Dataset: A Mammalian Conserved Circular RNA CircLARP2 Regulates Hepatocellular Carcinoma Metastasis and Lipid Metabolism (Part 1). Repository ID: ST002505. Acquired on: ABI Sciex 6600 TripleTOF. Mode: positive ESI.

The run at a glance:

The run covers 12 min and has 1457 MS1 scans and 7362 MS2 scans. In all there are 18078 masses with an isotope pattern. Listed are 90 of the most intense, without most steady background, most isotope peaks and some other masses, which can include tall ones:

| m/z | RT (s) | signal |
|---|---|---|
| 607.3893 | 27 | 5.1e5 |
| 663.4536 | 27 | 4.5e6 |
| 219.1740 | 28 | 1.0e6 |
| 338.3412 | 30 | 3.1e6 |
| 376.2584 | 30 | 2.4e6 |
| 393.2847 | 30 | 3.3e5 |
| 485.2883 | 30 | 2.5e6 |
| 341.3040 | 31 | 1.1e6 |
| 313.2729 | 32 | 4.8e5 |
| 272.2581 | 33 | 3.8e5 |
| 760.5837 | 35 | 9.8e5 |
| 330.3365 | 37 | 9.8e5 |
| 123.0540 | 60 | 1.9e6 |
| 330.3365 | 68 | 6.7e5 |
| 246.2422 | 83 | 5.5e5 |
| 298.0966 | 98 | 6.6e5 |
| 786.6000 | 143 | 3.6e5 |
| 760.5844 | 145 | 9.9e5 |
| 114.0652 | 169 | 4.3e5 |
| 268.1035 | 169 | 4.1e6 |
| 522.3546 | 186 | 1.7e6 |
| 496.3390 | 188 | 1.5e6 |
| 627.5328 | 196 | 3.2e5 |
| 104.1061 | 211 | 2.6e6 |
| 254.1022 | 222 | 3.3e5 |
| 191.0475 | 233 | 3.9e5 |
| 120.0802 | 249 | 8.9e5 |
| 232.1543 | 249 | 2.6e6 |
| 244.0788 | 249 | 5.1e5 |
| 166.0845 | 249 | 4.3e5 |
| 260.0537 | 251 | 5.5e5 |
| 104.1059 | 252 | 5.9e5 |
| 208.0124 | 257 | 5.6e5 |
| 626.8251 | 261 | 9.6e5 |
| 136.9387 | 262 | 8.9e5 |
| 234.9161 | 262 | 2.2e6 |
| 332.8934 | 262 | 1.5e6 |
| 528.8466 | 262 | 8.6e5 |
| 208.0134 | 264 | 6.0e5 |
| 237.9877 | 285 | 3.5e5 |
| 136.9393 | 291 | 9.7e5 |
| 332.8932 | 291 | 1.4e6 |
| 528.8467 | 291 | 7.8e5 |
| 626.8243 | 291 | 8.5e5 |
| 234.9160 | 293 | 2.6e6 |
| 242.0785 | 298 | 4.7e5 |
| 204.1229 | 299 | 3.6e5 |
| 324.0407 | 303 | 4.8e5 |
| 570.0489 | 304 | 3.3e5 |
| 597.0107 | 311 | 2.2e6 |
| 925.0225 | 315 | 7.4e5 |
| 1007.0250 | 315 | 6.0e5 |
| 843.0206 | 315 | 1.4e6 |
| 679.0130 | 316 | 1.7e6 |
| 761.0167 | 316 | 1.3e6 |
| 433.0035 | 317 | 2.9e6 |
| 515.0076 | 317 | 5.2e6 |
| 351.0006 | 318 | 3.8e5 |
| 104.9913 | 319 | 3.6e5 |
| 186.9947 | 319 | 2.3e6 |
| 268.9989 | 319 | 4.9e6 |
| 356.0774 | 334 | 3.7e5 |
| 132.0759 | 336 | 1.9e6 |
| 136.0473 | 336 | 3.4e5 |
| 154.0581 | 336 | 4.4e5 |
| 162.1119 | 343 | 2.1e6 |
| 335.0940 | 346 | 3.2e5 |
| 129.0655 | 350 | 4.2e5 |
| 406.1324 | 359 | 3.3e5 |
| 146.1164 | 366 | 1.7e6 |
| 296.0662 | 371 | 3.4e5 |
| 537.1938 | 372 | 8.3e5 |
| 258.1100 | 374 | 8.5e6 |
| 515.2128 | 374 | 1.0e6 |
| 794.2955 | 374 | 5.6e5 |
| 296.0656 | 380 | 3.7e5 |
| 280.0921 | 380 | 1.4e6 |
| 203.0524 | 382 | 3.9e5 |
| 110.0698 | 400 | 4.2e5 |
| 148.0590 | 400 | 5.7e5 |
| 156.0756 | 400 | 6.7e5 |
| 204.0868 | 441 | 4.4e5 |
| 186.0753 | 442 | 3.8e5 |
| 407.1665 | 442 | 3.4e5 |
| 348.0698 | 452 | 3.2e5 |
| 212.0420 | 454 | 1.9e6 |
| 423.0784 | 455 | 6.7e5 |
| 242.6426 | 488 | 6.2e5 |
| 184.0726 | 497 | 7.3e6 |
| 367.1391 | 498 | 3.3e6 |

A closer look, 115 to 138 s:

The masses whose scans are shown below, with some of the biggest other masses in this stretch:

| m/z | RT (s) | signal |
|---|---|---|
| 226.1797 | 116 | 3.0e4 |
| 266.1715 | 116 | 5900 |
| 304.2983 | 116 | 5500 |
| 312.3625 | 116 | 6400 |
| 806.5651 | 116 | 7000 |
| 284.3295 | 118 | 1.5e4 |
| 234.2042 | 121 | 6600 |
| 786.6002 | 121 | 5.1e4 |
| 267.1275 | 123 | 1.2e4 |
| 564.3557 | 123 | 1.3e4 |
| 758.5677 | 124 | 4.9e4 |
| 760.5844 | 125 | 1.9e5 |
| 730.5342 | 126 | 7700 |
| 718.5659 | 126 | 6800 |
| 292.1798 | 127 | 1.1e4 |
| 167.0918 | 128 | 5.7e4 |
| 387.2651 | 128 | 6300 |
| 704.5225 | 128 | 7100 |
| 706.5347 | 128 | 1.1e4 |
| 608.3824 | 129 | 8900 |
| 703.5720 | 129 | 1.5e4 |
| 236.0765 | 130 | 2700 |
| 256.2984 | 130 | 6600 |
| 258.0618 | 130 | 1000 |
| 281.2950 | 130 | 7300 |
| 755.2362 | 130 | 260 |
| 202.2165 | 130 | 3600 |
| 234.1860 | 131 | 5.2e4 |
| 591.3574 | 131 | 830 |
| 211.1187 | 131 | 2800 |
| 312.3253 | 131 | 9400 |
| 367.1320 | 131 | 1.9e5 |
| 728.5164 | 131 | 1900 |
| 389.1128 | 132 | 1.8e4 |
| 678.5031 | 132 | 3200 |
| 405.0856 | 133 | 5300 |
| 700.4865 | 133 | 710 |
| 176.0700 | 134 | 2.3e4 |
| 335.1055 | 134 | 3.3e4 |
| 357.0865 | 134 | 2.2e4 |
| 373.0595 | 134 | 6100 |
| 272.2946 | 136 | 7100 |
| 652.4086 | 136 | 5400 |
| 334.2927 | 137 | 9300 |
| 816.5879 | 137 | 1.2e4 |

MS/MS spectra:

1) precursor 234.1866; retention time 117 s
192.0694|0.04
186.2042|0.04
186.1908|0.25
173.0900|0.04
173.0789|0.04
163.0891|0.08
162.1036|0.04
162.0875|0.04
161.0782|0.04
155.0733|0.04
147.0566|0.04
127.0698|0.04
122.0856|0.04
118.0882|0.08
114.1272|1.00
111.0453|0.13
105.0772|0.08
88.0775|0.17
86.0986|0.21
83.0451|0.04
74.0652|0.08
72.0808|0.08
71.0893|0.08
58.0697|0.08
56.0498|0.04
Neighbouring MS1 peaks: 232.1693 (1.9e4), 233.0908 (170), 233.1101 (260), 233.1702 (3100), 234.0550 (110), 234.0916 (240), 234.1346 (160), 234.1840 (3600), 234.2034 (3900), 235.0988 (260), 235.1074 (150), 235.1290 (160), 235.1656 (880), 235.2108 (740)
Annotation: By mass alone: 114.1272 C7H16N+, 72.0808 C4H10N+. The spectrum may be mixed.

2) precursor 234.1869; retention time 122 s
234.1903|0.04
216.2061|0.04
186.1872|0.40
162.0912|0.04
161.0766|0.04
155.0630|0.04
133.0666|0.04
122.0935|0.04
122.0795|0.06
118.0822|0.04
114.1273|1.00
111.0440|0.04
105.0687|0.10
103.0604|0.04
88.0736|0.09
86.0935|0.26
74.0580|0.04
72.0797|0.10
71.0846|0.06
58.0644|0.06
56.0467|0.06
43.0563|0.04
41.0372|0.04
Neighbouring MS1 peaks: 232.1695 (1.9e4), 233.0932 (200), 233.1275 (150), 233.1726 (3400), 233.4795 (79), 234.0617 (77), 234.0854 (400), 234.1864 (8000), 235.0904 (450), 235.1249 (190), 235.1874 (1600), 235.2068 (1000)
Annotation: By mass alone: 114.1273 C7H16N+, 72.0797 C4H10N+, 71.0846 C5H11+, 58.0644 C3H8N+.

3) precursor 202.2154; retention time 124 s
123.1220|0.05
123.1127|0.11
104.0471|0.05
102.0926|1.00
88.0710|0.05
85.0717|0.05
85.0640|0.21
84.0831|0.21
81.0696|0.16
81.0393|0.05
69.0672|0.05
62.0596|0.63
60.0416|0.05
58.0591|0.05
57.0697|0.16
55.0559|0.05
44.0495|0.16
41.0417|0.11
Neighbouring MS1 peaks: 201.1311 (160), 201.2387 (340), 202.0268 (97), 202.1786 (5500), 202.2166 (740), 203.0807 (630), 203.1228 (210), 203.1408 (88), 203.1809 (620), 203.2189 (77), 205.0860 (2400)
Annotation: Tentative composition C12H28NO+. Estimated probability 0.82. The spectrum may be mixed.
Peak formulas, by exact mass: 44.0495: C2H6N+ | 57.0697: C4H9+ | 62.0596: C2H8NO+ | 81.0696: C6H9+ | 85.0640: C5H9O+ | 102.0926: C5H12NO+

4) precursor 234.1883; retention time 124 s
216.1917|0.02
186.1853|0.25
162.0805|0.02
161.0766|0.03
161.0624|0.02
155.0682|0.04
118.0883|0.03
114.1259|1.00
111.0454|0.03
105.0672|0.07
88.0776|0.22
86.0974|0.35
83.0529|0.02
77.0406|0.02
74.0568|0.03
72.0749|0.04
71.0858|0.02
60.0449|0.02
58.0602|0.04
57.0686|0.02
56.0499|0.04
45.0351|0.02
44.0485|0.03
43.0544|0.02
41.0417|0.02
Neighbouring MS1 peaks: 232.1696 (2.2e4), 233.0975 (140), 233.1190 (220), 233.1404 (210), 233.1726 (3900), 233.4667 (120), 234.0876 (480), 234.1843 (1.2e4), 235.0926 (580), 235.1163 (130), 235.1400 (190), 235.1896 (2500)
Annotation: Losses from the precursor: CH4S to 186.1853. By mass alone: 86.0974 C5H12N+. Often a marker: 86.0974 (leucine or isoleucine immonium); isomers are possible.

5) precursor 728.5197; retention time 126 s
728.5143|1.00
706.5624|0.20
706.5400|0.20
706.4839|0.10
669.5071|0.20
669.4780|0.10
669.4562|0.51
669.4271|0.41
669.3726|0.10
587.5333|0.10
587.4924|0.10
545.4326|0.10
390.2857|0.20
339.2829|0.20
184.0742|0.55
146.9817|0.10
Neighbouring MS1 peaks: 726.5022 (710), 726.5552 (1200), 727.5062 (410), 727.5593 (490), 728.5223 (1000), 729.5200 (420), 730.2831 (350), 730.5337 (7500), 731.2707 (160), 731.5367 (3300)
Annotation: Tentative composition C40H75NO8P+. The call may need more than this one scan.

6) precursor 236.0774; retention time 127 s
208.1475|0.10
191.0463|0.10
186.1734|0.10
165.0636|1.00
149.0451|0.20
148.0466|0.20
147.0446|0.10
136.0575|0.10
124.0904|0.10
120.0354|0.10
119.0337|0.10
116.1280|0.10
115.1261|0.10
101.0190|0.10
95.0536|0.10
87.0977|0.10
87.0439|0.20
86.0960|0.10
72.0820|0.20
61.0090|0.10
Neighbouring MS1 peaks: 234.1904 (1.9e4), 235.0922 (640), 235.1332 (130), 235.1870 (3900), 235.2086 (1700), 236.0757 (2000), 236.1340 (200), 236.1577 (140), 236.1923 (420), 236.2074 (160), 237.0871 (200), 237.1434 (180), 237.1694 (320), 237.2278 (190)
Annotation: By mass alone: 87.0439 C4H7O2+, 86.0960 C5H12N+, 72.0820 C4H10N+.

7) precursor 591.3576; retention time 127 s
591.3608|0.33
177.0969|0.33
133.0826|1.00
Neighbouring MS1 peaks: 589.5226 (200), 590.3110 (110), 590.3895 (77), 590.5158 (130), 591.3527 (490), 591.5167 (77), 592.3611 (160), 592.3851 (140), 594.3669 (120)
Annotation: Tentative composition C26H55O14+. This ion alone may not settle the call. Some main peaks are unassigned, so the spectrum may be mixed.

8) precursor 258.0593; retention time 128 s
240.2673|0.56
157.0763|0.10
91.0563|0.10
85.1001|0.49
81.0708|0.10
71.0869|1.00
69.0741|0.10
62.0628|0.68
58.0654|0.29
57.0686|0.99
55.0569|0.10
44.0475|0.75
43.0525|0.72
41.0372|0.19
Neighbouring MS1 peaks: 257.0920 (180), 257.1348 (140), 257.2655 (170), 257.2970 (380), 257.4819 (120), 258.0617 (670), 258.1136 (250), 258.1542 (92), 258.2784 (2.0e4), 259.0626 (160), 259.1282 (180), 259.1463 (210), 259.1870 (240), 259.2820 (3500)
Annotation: By mass alone: 58.0654 C3H8N+, 57.0686 C4H9+, 41.0372 C3H5+. The spectrum may be mixed.

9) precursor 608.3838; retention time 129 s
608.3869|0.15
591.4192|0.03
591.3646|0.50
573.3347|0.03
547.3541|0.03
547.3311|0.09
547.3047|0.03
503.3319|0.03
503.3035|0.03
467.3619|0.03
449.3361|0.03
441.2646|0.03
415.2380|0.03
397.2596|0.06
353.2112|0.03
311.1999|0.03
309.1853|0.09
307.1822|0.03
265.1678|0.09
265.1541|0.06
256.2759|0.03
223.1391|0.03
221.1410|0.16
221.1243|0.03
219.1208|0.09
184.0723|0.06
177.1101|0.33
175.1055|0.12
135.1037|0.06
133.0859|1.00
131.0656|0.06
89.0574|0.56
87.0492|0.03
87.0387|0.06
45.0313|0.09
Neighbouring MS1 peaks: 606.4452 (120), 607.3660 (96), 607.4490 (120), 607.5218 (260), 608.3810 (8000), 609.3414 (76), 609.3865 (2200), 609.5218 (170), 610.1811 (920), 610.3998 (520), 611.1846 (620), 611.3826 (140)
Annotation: Likely HO-PEG13-OH, OCCOCCOCCOCCOCCOCCOCCOCCOCCOCCOCCOCCOCCO (C26H54O14, [M+NH4]+).

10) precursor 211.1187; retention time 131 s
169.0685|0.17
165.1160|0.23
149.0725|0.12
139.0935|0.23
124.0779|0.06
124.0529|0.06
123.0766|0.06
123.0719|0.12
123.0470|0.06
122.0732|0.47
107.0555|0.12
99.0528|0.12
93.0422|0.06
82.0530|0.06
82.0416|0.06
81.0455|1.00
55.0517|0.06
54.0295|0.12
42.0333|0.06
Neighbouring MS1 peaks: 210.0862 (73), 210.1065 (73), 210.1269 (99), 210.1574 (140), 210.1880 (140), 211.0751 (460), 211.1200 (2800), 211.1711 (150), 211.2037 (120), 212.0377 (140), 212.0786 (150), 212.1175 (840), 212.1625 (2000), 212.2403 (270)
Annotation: By mass alone: 81.0455 C4H5N2+, 42.0333 C2H4N+.

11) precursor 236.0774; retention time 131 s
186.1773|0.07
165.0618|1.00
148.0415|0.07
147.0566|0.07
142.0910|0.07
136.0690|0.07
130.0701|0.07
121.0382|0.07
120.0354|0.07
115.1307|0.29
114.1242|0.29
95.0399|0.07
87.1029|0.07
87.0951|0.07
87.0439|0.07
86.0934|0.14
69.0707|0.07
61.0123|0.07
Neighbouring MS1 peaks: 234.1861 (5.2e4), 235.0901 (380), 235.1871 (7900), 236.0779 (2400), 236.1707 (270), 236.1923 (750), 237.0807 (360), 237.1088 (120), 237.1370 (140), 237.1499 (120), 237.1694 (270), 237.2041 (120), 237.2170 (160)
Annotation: By mass alone: 87.0439 C4H7O2+.

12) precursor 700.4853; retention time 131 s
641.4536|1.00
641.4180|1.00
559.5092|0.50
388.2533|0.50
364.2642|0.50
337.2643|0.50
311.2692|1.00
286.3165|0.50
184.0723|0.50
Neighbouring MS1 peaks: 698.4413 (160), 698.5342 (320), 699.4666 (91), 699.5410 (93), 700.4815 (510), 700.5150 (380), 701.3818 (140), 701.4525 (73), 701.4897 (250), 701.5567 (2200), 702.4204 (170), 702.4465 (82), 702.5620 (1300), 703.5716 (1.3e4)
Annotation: Lipid PC 28:0 (C36H72NO8P, [M+Na]+); chains and positions are not fixed. This ion alone may not settle the call. Estimated probability 0.93.
Peak formulas, by exact mass: 559.5092: C35H68NaO3+ | 641.4180: C33H63NaO8P+ (C3H9N lost)

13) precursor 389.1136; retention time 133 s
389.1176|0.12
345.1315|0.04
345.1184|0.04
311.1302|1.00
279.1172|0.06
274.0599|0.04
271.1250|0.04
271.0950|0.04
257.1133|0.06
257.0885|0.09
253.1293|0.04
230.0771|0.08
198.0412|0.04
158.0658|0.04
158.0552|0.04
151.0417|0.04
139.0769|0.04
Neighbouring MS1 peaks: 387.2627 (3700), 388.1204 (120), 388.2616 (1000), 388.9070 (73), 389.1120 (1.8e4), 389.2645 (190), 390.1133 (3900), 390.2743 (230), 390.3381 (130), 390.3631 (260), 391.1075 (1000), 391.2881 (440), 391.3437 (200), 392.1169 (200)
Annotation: Tentative composition C17H22N2NaO5S+. A better scan would help confirm this.

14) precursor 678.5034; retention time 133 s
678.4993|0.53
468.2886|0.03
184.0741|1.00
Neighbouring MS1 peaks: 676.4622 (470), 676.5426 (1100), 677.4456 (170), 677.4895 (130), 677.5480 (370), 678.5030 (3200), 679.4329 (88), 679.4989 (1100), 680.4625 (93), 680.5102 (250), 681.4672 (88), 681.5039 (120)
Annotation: Appears at about the same time as scan 12, and together they fit one molecule, C36H72NO8P, as [M+Na]+ there and [M+H]+ here. That would make the ion C36H73NO8P+.

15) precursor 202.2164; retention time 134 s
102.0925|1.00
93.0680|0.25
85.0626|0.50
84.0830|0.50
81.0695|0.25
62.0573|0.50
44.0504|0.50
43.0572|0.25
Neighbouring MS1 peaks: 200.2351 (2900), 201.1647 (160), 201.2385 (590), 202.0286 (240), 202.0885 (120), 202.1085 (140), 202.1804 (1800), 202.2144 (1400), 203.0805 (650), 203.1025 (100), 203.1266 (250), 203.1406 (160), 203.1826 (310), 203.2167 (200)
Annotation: Tentative composition C12H28NO+. A better scan would help confirm this. Some main peaks are unassigned, so the spectrum may be mixed. The spectrum may be mixed.

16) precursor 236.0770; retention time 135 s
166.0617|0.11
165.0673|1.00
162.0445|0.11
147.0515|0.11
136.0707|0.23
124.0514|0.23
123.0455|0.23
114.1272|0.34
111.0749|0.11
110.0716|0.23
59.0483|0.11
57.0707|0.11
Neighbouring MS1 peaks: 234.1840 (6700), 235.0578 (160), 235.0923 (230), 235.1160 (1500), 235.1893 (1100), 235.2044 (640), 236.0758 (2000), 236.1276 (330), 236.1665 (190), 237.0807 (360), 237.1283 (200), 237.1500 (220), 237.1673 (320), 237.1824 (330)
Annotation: By mass alone: 59.0483 C3H7O+, 57.0707 C4H9+.

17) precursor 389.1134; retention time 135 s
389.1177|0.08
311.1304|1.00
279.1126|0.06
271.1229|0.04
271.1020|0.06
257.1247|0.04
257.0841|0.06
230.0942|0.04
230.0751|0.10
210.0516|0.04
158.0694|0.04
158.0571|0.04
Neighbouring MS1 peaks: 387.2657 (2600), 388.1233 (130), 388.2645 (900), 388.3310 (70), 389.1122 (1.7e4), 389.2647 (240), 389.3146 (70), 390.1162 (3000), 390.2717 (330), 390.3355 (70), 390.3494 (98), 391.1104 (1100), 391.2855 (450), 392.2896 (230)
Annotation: The ion is C17H22N2NaO5S+.

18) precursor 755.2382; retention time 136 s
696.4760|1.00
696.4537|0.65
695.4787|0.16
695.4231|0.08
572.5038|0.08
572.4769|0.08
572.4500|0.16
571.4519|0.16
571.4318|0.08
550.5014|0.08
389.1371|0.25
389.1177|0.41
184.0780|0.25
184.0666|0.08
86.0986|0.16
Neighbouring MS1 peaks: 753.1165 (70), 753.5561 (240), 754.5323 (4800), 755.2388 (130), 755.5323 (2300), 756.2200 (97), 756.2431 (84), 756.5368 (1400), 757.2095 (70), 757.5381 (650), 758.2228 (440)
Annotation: Elutes with scan 13, and together they fit one molecule, C17H22N2O5S, as [M+Na]+ there and [2M+Na]+ here. The ion is then C34H44N4NaO10S2+.

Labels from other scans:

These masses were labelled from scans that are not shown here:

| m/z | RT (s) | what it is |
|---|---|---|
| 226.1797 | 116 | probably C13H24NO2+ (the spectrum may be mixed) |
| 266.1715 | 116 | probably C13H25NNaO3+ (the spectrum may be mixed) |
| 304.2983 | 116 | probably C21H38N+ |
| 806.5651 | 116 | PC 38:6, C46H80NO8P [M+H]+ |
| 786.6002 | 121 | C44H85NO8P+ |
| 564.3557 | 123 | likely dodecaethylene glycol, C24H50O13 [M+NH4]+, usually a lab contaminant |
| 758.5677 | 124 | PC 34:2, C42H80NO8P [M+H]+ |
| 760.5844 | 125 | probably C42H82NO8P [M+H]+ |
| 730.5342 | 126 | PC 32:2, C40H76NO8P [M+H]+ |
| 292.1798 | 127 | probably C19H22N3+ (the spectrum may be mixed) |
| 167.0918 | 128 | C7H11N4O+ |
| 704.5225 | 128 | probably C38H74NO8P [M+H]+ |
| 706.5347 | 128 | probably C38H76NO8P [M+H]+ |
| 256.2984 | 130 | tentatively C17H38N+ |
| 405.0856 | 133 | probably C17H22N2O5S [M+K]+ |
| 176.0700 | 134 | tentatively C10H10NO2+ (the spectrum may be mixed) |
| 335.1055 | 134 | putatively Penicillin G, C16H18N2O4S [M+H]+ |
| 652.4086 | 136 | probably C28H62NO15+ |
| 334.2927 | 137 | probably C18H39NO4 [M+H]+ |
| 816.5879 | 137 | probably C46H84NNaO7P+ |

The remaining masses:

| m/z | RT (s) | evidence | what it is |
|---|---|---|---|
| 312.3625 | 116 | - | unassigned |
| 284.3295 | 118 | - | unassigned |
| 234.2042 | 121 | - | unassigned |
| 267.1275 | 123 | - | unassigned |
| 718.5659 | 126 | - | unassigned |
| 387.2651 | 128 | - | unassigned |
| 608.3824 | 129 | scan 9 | likely HO-PEG13-OH, C26H54O14 [M+NH4]+, usually a lab contaminant |
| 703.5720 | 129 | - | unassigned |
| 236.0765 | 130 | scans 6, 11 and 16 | unassigned |
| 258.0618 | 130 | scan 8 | unassigned |
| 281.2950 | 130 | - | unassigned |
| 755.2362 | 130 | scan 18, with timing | probably [2M+Na]+ of the molecule that gives 405.0856 (C17H22N2O5S) |
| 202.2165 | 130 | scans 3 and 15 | tentatively C12H28NO+ (the spectrum may be mixed) |
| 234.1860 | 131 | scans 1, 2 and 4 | unassigned |
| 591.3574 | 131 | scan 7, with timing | probably [M+H]+ of the molecule that gives 608.3824 (likely HO-PEG13-OH), usually a lab contaminant |
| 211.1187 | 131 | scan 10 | unassigned |
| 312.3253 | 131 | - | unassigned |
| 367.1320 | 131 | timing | probably [M+H]+ of the molecule that gives 405.0856 (C17H22N2O5S) |
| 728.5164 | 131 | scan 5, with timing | tentatively C40H75NO8P+, though it may just be [M+Na]+ of the molecule that gives 706.5347 (C38H76NO8P) |
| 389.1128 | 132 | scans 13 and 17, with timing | probably [M+Na]+ of the molecule that gives 405.0856 (C17H22N2O5S) |
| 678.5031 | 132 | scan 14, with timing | probably [M+H]+ of the molecule that gives 700.4865 (likely PC 28:0) |
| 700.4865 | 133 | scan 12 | likely PC 28:0, C36H72NO8P [M+Na]+ |
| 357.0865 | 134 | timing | probably [M+Na]+ of the molecule that gives 335.1055 (putatively Penicillin G) |
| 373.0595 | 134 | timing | probably [M+K]+ of the molecule that gives 335.1055 (putatively Penicillin G) |
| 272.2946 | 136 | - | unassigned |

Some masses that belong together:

- At 129 s, 2 masses probably come from one molecule, likely HO-PEG13-OH (C26H54O14), usually a lab contaminant: 608.3824 [M+NH4]+ and 591.3574 [M+H]+.
- At 133 s, 2 masses probably come from one molecule, likely PC 28:0 (C36H72NO8P): 700.4865 [M+Na]+ and 678.5031 [M+H]+.
- At 133 s, 4 masses probably come from one molecule, C17H22N2O5S: 405.0856 [M+K]+, 367.1320 [M+H]+, 389.1128 [M+Na]+ and 755.2362 [2M+Na]+.
- At 134 s, 3 masses probably come from one molecule, putatively Penicillin G (C16H18N2O4S): 335.1055 [M+H]+, 357.0865 [M+Na]+ and 373.0595 [M+K]+.